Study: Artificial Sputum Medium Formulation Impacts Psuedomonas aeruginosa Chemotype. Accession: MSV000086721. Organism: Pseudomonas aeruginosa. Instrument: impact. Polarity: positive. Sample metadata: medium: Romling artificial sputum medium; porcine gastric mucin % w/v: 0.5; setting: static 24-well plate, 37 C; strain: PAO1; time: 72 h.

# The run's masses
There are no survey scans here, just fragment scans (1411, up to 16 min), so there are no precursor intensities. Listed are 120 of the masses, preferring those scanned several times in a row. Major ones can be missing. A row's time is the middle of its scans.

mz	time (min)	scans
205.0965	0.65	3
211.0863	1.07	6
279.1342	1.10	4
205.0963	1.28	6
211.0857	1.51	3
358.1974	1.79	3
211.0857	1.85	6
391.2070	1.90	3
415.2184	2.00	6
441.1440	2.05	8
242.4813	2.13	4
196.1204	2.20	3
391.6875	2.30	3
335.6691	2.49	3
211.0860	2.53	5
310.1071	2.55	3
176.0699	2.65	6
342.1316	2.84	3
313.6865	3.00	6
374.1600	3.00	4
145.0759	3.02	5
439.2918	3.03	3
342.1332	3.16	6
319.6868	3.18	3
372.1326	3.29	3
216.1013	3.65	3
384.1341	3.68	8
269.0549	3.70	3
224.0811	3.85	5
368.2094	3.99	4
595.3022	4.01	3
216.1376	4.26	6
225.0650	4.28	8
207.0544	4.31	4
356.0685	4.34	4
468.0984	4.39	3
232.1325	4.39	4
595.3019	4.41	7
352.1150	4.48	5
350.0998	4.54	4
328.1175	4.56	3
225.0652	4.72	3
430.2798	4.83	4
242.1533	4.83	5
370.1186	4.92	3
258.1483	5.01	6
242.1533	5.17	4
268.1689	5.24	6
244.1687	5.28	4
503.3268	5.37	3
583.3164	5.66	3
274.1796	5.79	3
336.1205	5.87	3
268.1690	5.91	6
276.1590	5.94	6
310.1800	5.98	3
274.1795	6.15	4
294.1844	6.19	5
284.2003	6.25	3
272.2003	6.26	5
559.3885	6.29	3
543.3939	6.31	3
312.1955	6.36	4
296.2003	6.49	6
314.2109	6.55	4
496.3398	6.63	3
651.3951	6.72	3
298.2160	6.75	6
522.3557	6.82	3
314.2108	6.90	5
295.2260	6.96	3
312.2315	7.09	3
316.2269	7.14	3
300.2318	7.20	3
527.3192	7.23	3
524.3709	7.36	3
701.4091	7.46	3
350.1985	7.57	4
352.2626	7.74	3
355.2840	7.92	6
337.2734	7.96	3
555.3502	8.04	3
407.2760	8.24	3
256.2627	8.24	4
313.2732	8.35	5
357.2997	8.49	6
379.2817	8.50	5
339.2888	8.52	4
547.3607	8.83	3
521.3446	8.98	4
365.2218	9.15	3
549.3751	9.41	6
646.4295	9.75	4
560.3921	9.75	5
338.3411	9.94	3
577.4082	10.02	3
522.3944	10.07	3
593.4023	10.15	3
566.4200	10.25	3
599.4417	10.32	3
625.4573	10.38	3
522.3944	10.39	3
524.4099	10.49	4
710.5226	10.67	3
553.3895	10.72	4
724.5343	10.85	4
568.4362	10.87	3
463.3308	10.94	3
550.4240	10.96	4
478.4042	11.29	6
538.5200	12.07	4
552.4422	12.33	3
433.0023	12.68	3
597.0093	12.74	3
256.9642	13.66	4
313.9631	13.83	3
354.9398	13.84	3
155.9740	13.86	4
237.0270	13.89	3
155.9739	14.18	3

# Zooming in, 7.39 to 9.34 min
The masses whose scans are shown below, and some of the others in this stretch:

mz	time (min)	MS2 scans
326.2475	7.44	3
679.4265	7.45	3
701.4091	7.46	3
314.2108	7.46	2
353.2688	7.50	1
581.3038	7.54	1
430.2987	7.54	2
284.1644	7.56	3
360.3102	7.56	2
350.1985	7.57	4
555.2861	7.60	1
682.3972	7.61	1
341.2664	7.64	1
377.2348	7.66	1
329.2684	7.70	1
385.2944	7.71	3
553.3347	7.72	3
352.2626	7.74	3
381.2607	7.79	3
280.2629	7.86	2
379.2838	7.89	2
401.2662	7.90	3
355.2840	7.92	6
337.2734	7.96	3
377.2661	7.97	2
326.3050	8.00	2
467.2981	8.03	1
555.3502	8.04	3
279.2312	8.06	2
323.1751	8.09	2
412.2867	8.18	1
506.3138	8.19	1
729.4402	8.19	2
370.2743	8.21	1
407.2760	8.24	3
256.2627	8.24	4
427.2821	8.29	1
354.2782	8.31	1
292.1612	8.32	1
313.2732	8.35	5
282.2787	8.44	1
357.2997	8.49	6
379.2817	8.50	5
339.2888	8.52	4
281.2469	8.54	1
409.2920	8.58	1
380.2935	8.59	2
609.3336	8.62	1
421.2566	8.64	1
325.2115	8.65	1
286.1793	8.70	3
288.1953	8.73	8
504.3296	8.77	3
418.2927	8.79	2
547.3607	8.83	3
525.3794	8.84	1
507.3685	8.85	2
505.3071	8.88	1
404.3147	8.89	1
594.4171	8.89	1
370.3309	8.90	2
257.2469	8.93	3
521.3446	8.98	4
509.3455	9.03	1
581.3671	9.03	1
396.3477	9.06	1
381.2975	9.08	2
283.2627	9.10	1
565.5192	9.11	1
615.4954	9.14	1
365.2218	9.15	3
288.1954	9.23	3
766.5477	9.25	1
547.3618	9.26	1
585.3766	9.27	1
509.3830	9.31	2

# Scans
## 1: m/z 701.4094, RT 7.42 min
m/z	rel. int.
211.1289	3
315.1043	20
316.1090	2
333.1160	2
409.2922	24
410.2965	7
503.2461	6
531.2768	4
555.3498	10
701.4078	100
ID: [M+Na]+ of C34H62O13; a weak lead is CCCCCCCCCC(CC(=O)O)OC(=O)CC(CCCCCCC)OC1OC(C)C(O)C(O)C1OC1OC(C)C(O)C(O)C1O or something close to it.
Candidates for C34H62O13 [M+Na]+, with the chance of each:
CCCCCCCCCC(CC(=O)O)OC(=O)CC(CCCCCCC)OC1OC(C)C(O)C(O)C1OC1OC(C)C(O)C(O)C1O, p=0.38
none of these, p=0.62
Peak formulas, by exact mass:
701.4078 C34H62NaO13+ precursor
555.3498 C28H52NaO9+
315.1043 C12H20NaO8+
211.1289 C10H20NaO3+

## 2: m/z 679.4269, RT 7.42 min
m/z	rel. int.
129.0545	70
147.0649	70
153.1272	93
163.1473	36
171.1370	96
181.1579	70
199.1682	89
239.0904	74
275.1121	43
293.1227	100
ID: Appears at about the same time as scan 1, and the two masses fit one molecule, C34H62O13, as [M+Na]+ there and [M+H]+ here. From this scan alone: [M+H]+ of C34H62O13; a weak lead is CCCCCCCCCC(CC(=O)OC(CCCCCCC)CC(=O)O)OC1OC(C)C(O)C(O)C1OC1OC(C)C(O)C(O)C1O or something close to it.
Candidates for C34H62O13 [M+H]+, with the chance of each:
CCCCCCCCCC(CC(=O)OC(CCCCCCC)CC(=O)O)OC1OC(C)C(O)C(O)C1OC1OC(C)C(O)C(O)C1O, p=0.18
CCCCCCCCCC(CC(=O)O)OC(=O)CC(CCCCCCC)OC1OC(C)C(O)C(O)C1OC1OC(C)C(O)C(O)C1O, p=0.14
none of these, p=0.68
Peak formulas, by exact mass:
293.1227 C12H21O8+
275.1121 C12H19O7+
239.0904 C12H15O5+
199.1682 C12H23O2+
181.1579 C12H21O+
171.1370 C10H19O2+
163.1473 C12H19+
153.1272 C10H17O+
147.0649 C6H11O4+
129.0545 C6H9O3+

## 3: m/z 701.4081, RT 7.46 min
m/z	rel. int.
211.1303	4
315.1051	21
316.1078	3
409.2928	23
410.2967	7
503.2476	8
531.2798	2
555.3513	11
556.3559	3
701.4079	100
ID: [M+Na]+ of C34H62O13; a weak lead is CCCCCCCCCC(CC(=O)O)OC(=O)CC(CCCCCCC)OC1OC(C)C(O)C(O)C1OC1OC(C)C(O)C(O)C1O or something close to it.
Candidates for C34H62O13 [M+Na]+, with the chance of each:
CCCCCCCCCC(CC(=O)O)OC(=O)CC(CCCCCCC)OC1OC(C)C(O)C(O)C1OC1OC(C)C(O)C(O)C1O, p=0.38
none of these, p=0.62
Peak formulas, by exact mass:
701.4079 C34H62NaO13+ precursor
211.1303 C10H20NaO3+

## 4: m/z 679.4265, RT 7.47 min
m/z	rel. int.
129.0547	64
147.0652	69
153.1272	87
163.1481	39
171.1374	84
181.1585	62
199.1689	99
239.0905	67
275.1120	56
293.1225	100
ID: Elutes with scan 1, and the two masses fit one molecule, C34H62O13, as [M+Na]+ there and [M+H]+ here. Without that clue: [M+H]+ of C34H62O13; a weak lead is CCCCCCCCCC(CC(=O)OC(CCCCCCC)CC(=O)O)OC1OC(C)C(O)C(O)C1OC1OC(C)C(O)C(O)C1O or something close to it.
Candidates for C34H62O13 [M+H]+, with the chance of each:
CCCCCCCCCC(CC(=O)OC(CCCCCCC)CC(=O)O)OC1OC(C)C(O)C(O)C1OC1OC(C)C(O)C(O)C1O, p=0.18
CCCCCCCCCC(CC(=O)O)OC(=O)CC(CCCCCCC)OC1OC(C)C(O)C(O)C1OC1OC(C)C(O)C(O)C1O, p=0.14
none of these, p=0.68
Peak formulas, by exact mass:
293.1225 C12H21O8+
275.1120 C12H19O7+
239.0905 C12H15O5+
199.1689 C12H23O2+
181.1585 C12H21O+
171.1374 C10H19O2+
163.1481 C12H19+
153.1272 C10H17O+
147.0652 C6H11O4+
129.0547 C6H9O3+

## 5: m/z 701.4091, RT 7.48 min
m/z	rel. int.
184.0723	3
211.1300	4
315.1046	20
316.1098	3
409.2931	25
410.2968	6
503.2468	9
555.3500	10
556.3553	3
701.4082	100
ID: [M+Na]+ of C34H62O13; a weak lead is CCCCCCCCCC(CC(=O)O)OC(=O)CC(CCCCCCC)OC1OC(C)C(O)C(O)C1OC1OC(C)C(O)C(O)C1O or something close to it.
Candidates for C34H62O13 [M+Na]+, with the chance of each:
CCCCCCCCCC(CC(=O)O)OC(=O)CC(CCCCCCC)OC1OC(C)C(O)C(O)C1OC1OC(C)C(O)C(O)C1O, p=0.38
none of these, p=0.62
Peak formulas, by exact mass:
701.4082 C34H62NaO13+ precursor
555.3500 C28H52NaO9+
211.1300 C10H20NaO3+

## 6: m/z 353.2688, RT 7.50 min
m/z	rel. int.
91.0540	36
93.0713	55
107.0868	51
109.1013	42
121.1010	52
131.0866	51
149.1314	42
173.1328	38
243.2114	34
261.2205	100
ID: A weak lead: MG 18:3, C21H36O4, [M+H]+.
Peak formulas, by exact mass:
261.2205 C18H29O+ (loss of C3H8O3)
243.2114 C18H27+
173.1328 C13H17+
149.1314 C11H17+
131.0866 C10H11+
121.1010 C9H13+
109.1013 C8H13+
91.0540 C7H7+

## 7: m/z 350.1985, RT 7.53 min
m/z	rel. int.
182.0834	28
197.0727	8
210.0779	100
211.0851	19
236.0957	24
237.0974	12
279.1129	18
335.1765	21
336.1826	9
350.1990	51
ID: Candidate ion formulas, none certain: C16H32NO5S+, score 0.11; C19H29ClN3O+, score 0.09. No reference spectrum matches.

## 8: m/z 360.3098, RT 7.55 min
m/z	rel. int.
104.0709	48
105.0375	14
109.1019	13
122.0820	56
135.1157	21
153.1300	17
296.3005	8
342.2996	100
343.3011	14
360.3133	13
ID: Likely formula C20H41NO4 ([M+H]+, ion C20H42NO4+).
Candidates for C20H41NO4 [M+H]+, with the chance of each:
CCCCCCCCCCCCCCCC(=O)NC(CO)(CO)CO, p=0.10
none of these, p=0.90
Peak formulas, by exact mass:
360.3133 C20H42NO4+ precursor
342.2996 C20H40NO3+ (loss of H2O)
135.1157 C10H15+
122.0820 C4H12NO3+
109.1019 C8H13+
104.0709 C4H10NO2+

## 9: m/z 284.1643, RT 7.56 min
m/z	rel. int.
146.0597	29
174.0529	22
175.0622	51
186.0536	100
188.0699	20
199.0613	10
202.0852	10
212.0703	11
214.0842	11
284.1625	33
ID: Candidate ion formulas, none certain: C18H22NO2+, score 0.89. If right, neutral C18H21NO2, [M+H]+. If C18H22NO2+: fragments: 214.0842 C13H12NO2+, 212.0703 C13H10NO2+, 202.0852 C12H12NO2+, 188.0699 C11H10NO2+, 186.0536 C11H8NO2+, 146.0597 C9H8NO+. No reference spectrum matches.

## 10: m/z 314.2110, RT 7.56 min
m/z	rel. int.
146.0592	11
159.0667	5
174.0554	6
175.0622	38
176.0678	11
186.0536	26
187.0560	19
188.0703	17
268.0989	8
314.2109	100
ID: Likely formula C20H27NO2 ([M+H]+, ion C20H28NO2+).
Candidates for C20H27NO2 [M+H]+, with the chance of each:
CCCCCCCCC=CCc1[nH]c2ccccc2c(=O)c1O (in silico), p=0.15
1-hydroxy-2-[(Z)-undec-4-enyl]quinolin-4-one, CCCCCCC=CCCCc1cc(=O)c2ccccc2n1O, p=0.04
none of these, p=0.81
Peak formulas, by exact mass:
314.2109 C20H28NO2+ precursor
188.0703 C11H10NO2+
186.0536 C11H8NO2+
174.0554 C10H8NO2+
146.0592 C9H8NO+

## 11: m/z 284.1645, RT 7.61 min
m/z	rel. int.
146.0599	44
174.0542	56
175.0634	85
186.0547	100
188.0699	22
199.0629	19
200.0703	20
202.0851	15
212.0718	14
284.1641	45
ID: Tentative composition C18H22NO2+. The call may need more than this one scan.
Peak formulas, by exact mass:
284.1641 C18H22NO2+ precursor
212.0718 C13H10NO2+ (loss of C5H12)
202.0851 C12H12NO2+ (loss of C6H10)
200.0703 C12H10NO2+ (loss of C6H12)
188.0699 C11H10NO2+ (loss of C7H12)
186.0547 C11H8NO2+ (loss of C7H14)
174.0542 C10H8NO2+
146.0599 C9H8NO+

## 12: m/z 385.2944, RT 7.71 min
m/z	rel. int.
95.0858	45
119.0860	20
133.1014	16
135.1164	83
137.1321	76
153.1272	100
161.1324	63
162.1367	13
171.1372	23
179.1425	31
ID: Tentative composition C22H41O5+.
Peak formulas, by exact mass:
179.1425 C12H19O+
171.1372 C10H19O2+
161.1324 C12H17+
153.1272 C10H17O+
137.1321 C10H17+
135.1164 C10H15+
133.1014 C10H13+
119.0860 C9H11+
95.0858 C7H11+

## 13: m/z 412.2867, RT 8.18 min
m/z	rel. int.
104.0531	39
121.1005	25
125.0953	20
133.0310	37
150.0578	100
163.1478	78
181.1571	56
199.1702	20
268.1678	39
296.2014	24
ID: Likely formula C23H41NO3S ([M+H]+, ion C23H42NO3S+).
Peak formulas, by exact mass:
199.1702 C12H23O2+
181.1571 C12H21O+
163.1478 C12H19+
150.0578 C5H12NO2S+
133.0310 C5H9O2S+
125.0953 C8H13O+
121.1005 C9H13+
104.0531 C4H10NS+

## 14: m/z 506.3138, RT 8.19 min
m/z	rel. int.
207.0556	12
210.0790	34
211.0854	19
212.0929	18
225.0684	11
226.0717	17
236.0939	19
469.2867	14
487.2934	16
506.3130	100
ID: No confident formula. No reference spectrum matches.

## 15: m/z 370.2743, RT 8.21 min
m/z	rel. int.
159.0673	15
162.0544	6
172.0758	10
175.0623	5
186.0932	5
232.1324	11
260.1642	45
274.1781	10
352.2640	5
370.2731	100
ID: Tentative composition C24H36NO2+. This scan alone may not settle the call.
Peak formulas, by exact mass:
370.2731 C24H36NO2+ precursor
352.2640 C24H34NO+ (loss of H2O)
274.1781 C17H24NO2+ (loss of C7H12)
260.1642 C16H22NO2+
232.1324 C14H18NO2+
172.0758 C11H10NO+
162.0544 C9H8NO2+

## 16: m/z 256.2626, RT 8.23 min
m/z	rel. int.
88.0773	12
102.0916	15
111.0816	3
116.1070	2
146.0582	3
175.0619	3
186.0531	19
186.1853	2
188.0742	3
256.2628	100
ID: Likely formula C16H33NO ([M+H]+, ion C16H34NO+).

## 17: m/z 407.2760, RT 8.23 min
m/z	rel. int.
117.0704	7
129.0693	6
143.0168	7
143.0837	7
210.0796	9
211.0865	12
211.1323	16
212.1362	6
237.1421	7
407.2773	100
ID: Tentative composition C24H39O5+. This scan alone may not settle the call.

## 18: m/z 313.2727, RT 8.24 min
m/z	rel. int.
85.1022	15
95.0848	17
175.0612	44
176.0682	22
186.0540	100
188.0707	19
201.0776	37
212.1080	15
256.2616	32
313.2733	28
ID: Tentative composition C19H37O3+. This scan alone may not settle the call. Some main peaks are unassigned, so the spectrum may be mixed.

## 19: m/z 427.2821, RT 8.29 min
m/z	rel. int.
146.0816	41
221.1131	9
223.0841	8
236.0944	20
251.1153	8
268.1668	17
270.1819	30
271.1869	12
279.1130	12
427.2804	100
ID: Fragments with one fitting formula: 146.0816 C6H12NO3+. No confident formula. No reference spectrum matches.

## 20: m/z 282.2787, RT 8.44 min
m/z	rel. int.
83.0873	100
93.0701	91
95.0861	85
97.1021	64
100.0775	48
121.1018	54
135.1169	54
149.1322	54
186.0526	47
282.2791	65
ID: Composition C18H36NO+; not identified further. Class: Fatty Acyls.
Peak formulas, by exact mass:
282.2791 C18H36NO+ precursor
149.1322 C11H17+
135.1169 C10H15+
121.1018 C9H13+
97.1021 C7H13+
95.0861 C7H11+
93.0701 C7H9+

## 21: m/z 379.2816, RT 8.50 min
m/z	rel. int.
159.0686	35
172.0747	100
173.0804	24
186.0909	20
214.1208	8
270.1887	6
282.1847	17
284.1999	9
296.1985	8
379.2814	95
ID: Composition C21H40NaO4+; not identified further. Another ion of the same compound would help confirm this.

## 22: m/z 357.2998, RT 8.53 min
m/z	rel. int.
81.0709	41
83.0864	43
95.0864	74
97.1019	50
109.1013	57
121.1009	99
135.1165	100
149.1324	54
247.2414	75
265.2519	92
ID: Lipid MG 18:1 (C21H40O4, [M+H]+), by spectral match. The chain is known only by its carbons and double bonds.
Peak formulas, by exact mass:
265.2519 C18H33O+ (loss of C3H8O3)
247.2414 C18H31+
149.1324 C11H17+
135.1165 C10H15+
121.1009 C9H13+
109.1013 C8H13+
97.1019 C7H13+
95.0864 C7H11+
83.0864 C6H11+
81.0709 C6H9+

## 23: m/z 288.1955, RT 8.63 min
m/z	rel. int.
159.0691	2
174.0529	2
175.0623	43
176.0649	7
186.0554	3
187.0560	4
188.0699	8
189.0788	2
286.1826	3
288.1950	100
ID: Composition C18H26NO2+; not identified further.
Peak formulas, by exact mass:
288.1950 C18H26NO2+ precursor
188.0699 C11H10NO2+

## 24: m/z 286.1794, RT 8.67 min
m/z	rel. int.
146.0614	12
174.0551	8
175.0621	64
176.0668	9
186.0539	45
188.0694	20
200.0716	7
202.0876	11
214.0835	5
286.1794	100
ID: Composition C18H24NO2+; not identified further.
Peak formulas, by exact mass:
286.1794 C18H24NO2+ precursor
202.0876 C12H12NO2+ (loss of C6H12)
200.0716 C12H10NO2+ (loss of C6H14)
188.0694 C11H10NO2+ (loss of C7H14)
186.0539 C11H8NO2+
174.0551 C10H8NO2+

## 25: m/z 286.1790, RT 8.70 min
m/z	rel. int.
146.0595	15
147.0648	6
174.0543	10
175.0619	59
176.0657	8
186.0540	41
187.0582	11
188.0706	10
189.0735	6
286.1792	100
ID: Likely formula C18H23NO2 ([M+H]+, ion C18H24NO2+). Class: Quinolines and derivatives.
Peak formulas, by exact mass:
286.1792 C18H24NO2+ precursor
188.0706 C11H10NO2+ (loss of C7H14)
186.0540 C11H8NO2+
174.0543 C10H8NO2+
146.0595 C9H8NO+

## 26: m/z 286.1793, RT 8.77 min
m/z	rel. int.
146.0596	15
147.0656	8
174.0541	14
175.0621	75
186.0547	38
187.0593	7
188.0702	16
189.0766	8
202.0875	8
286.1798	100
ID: Composition C18H24NO2+; not identified further.
Peak formulas, by exact mass:
286.1798 C18H24NO2+ precursor
202.0875 C12H12NO2+ (loss of C6H12)
188.0702 C11H10NO2+ (loss of C7H14)
186.0547 C11H8NO2+
174.0541 C10H8NO2+
146.0596 C9H8NO+

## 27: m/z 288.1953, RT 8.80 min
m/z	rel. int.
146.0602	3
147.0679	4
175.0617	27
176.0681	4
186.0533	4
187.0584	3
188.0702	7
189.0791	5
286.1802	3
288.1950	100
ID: Composition C18H26NO2+; not identified further.
Peak formulas, by exact mass:
288.1950 C18H26NO2+ precursor
188.0702 C11H10NO2+
146.0602 C9H8NO+

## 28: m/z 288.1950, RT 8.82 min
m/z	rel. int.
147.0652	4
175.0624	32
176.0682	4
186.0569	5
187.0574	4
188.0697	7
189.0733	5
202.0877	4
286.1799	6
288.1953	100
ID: Composition C18H26NO2+; not identified further. Class: Quinolines and derivatives.
Peak formulas, by exact mass:
288.1953 C18H26NO2+ precursor
202.0877 C12H12NO2+ (loss of C6H14)
188.0697 C11H10NO2+

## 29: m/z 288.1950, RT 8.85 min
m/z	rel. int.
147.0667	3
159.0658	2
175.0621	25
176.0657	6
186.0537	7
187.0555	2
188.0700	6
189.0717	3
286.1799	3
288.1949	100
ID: Composition C18H26NO2+; not identified further.
Peak formulas, by exact mass:
288.1949 C18H26NO2+ precursor
188.0700 C11H10NO2+

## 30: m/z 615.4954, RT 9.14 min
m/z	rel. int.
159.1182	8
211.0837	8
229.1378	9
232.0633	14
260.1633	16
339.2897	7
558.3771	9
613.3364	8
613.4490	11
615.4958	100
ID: No confident formula. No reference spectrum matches.

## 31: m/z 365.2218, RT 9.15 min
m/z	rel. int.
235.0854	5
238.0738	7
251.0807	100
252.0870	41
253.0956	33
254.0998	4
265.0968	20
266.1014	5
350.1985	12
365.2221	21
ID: Likely formula C23H28N2O2 ([M+H]+, ion C23H29N2O2+).
Candidates for C23H28N2O2 [M+H]+, with the chance of each:
1-(methylamino)-4-(octylamino)anthracene-9,10-dione, CCCCCCCCNc1ccc(NC)c2c1C(=O)c1ccccc1C2=O, p=0.47
1-(2-ethylhexylamino)-4-(methylamino)anthracene-9,10-dione, CCCCC(CC)CNc1ccc(NC)c2c1C(=O)c1ccccc1C2=O, p=0.18
none of these, p=0.35
Peak formulas, by exact mass:
365.2221 C23H29N2O2+ precursor
265.0968 C16H13N2O2+
253.0956 C15H13N2O2+
251.0807 C15H11N2O2+
235.0854 C15H11N2O+

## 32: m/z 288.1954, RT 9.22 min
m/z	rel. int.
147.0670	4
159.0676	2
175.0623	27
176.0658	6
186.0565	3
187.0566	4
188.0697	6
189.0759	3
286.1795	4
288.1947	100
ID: Composition C18H26NO2+; not identified further. Class: Quinolines and derivatives.
Peak formulas, by exact mass:
288.1947 C18H26NO2+ precursor
188.0697 C11H10NO2+

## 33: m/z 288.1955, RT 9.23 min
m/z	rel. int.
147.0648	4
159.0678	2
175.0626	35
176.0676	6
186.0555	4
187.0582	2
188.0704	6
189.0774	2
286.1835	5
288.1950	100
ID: Composition C18H26NO2+; not identified further. This scan alone may not settle the call.
Peak formulas, by exact mass:
288.1950 C18H26NO2+ precursor
188.0704 C11H10NO2+

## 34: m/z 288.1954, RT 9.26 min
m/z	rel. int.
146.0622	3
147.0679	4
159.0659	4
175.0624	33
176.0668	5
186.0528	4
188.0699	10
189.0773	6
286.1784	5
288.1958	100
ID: Composition C18H26NO2+; not identified further.
Peak formulas, by exact mass:
288.1958 C18H26NO2+ precursor
188.0699 C11H10NO2+

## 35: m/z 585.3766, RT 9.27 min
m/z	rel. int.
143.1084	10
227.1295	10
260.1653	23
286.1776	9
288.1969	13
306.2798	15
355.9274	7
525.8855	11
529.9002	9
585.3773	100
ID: No confident formula. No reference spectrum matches.

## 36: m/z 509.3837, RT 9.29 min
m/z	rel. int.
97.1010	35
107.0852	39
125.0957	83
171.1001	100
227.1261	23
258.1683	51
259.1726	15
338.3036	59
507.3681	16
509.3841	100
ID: Tentative composition C30H53O6+. Another ion of the same compound would help confirm this.
Peak formulas, by exact mass:
509.3841 C30H53O6+ precursor
227.1261 C12H19O4+
171.1001 C9H15O3+
125.0957 C8H13O+
107.0852 C8H11+
97.1010 C7H13+

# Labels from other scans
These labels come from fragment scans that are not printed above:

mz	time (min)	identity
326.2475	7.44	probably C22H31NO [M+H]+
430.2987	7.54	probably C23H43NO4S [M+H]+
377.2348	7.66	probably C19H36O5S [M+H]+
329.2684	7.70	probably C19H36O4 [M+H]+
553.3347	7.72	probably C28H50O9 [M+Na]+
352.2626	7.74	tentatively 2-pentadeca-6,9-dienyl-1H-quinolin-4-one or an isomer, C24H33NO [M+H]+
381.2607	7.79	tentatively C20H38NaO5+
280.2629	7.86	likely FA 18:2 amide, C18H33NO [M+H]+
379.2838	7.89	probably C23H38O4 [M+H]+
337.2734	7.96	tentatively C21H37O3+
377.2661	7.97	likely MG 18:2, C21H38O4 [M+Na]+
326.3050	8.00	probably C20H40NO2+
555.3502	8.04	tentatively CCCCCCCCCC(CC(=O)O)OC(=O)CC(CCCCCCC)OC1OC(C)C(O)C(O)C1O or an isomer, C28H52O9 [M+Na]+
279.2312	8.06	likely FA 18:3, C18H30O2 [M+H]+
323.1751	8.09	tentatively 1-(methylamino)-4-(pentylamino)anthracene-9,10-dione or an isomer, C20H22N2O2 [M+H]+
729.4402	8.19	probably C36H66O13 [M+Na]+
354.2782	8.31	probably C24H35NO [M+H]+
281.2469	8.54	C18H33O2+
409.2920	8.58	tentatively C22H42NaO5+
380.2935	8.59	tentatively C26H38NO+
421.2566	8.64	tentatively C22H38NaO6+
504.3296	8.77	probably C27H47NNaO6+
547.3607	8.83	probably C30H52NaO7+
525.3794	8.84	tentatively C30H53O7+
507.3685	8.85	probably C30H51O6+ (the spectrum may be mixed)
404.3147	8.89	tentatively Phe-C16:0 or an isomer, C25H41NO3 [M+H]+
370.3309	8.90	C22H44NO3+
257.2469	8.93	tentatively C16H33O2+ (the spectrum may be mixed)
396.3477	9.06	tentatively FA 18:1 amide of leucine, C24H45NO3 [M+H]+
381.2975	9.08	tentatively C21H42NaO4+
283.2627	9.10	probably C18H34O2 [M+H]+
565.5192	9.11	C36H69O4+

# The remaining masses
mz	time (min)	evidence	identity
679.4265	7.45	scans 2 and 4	tentatively CCCCCCCCCC(CC(=O)OC(CCCCCCC)CC(=O)O)OC1OC(C)C(O)C(O)C1OC1OC(C)C(O)C(O)C1O or an isomer, C34H62O13 [M+H]+
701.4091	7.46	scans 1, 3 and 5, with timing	tentatively CCCCCCCCCC(CC(=O)O)OC(=O)CC(CCCCCCC)OC1OC(C)C(O)C(O)C1OC1OC(C)C(O)C(O)C1O or an isomer, C34H62O13 [M+Na]+, though it may just be [M+Na]+ of the molecule that gives 679.4265 (C34H62O13)
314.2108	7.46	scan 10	probably C20H27NO2 [M+H]+
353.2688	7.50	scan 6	tentatively MG 18:3, C21H36O4 [M+H]+
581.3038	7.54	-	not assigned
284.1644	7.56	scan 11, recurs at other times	tentatively C18H22NO2+ (perhaps background, or a peak's tail)
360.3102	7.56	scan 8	probably C20H41NO4 [M+H]+
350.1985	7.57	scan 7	not assigned
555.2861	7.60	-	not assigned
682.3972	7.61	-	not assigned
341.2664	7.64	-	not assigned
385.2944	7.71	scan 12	tentatively C22H41O5+
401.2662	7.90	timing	probably [M+Na]+ of the molecule that gives 379.2838 (C23H38O4)
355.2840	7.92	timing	probably [M+H]+ of the molecule that gives 377.2661 (likely MG 18:2)
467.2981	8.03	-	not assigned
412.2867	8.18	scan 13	probably C23H41NO3S [M+H]+
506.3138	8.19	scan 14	not assigned
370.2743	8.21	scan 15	tentatively C24H36NO2+
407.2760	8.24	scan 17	tentatively C24H39O5+
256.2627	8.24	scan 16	probably C16H33NO [M+H]+
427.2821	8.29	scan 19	not assigned
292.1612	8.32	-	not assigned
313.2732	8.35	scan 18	tentatively C19H37O3+ (the spectrum may be mixed)
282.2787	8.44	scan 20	C18H36NO+
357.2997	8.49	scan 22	putatively MG 18:1, C21H40O4 [M+H]+
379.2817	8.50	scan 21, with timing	probably [M+Na]+ of the molecule that gives 357.2997 (putatively MG 18:1)
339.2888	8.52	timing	probably [M+H-H2O]+ of the molecule that gives 357.2997 (putatively MG 18:1)
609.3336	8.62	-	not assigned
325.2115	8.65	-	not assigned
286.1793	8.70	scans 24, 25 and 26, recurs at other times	probably C18H23NO2 [M+H]+ (perhaps background, or a peak's tail)
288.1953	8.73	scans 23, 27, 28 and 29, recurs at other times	C18H26NO2+ (perhaps background, or a peak's tail)
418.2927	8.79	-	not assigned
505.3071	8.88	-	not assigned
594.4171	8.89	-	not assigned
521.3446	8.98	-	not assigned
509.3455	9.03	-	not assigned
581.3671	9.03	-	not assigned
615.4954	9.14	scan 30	not assigned
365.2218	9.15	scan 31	probably C23H28N2O2 [M+H]+
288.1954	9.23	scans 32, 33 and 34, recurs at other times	C18H26NO2+ (perhaps background, or a peak's tail)
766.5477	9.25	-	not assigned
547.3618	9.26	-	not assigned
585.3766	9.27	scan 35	not assigned
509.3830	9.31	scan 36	tentatively C30H53O6+

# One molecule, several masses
- At 7.89 min, 2 masses probably come from one molecule, C23H38O4: 379.2838 [M+H]+ and 401.2662 [M+Na]+.
- At 7.97 min, 2 masses probably come from one molecule, likely MG 18:2 (C21H38O4): 377.2661 [M+Na]+ and 355.2840 [M+H]+.
- At 8.49 min, 3 masses probably come from one molecule, putatively MG 18:1 (C21H40O4): 357.2997 [M+H]+, 379.2817 [M+Na]+ and 339.2888 [M+H-H2O]+.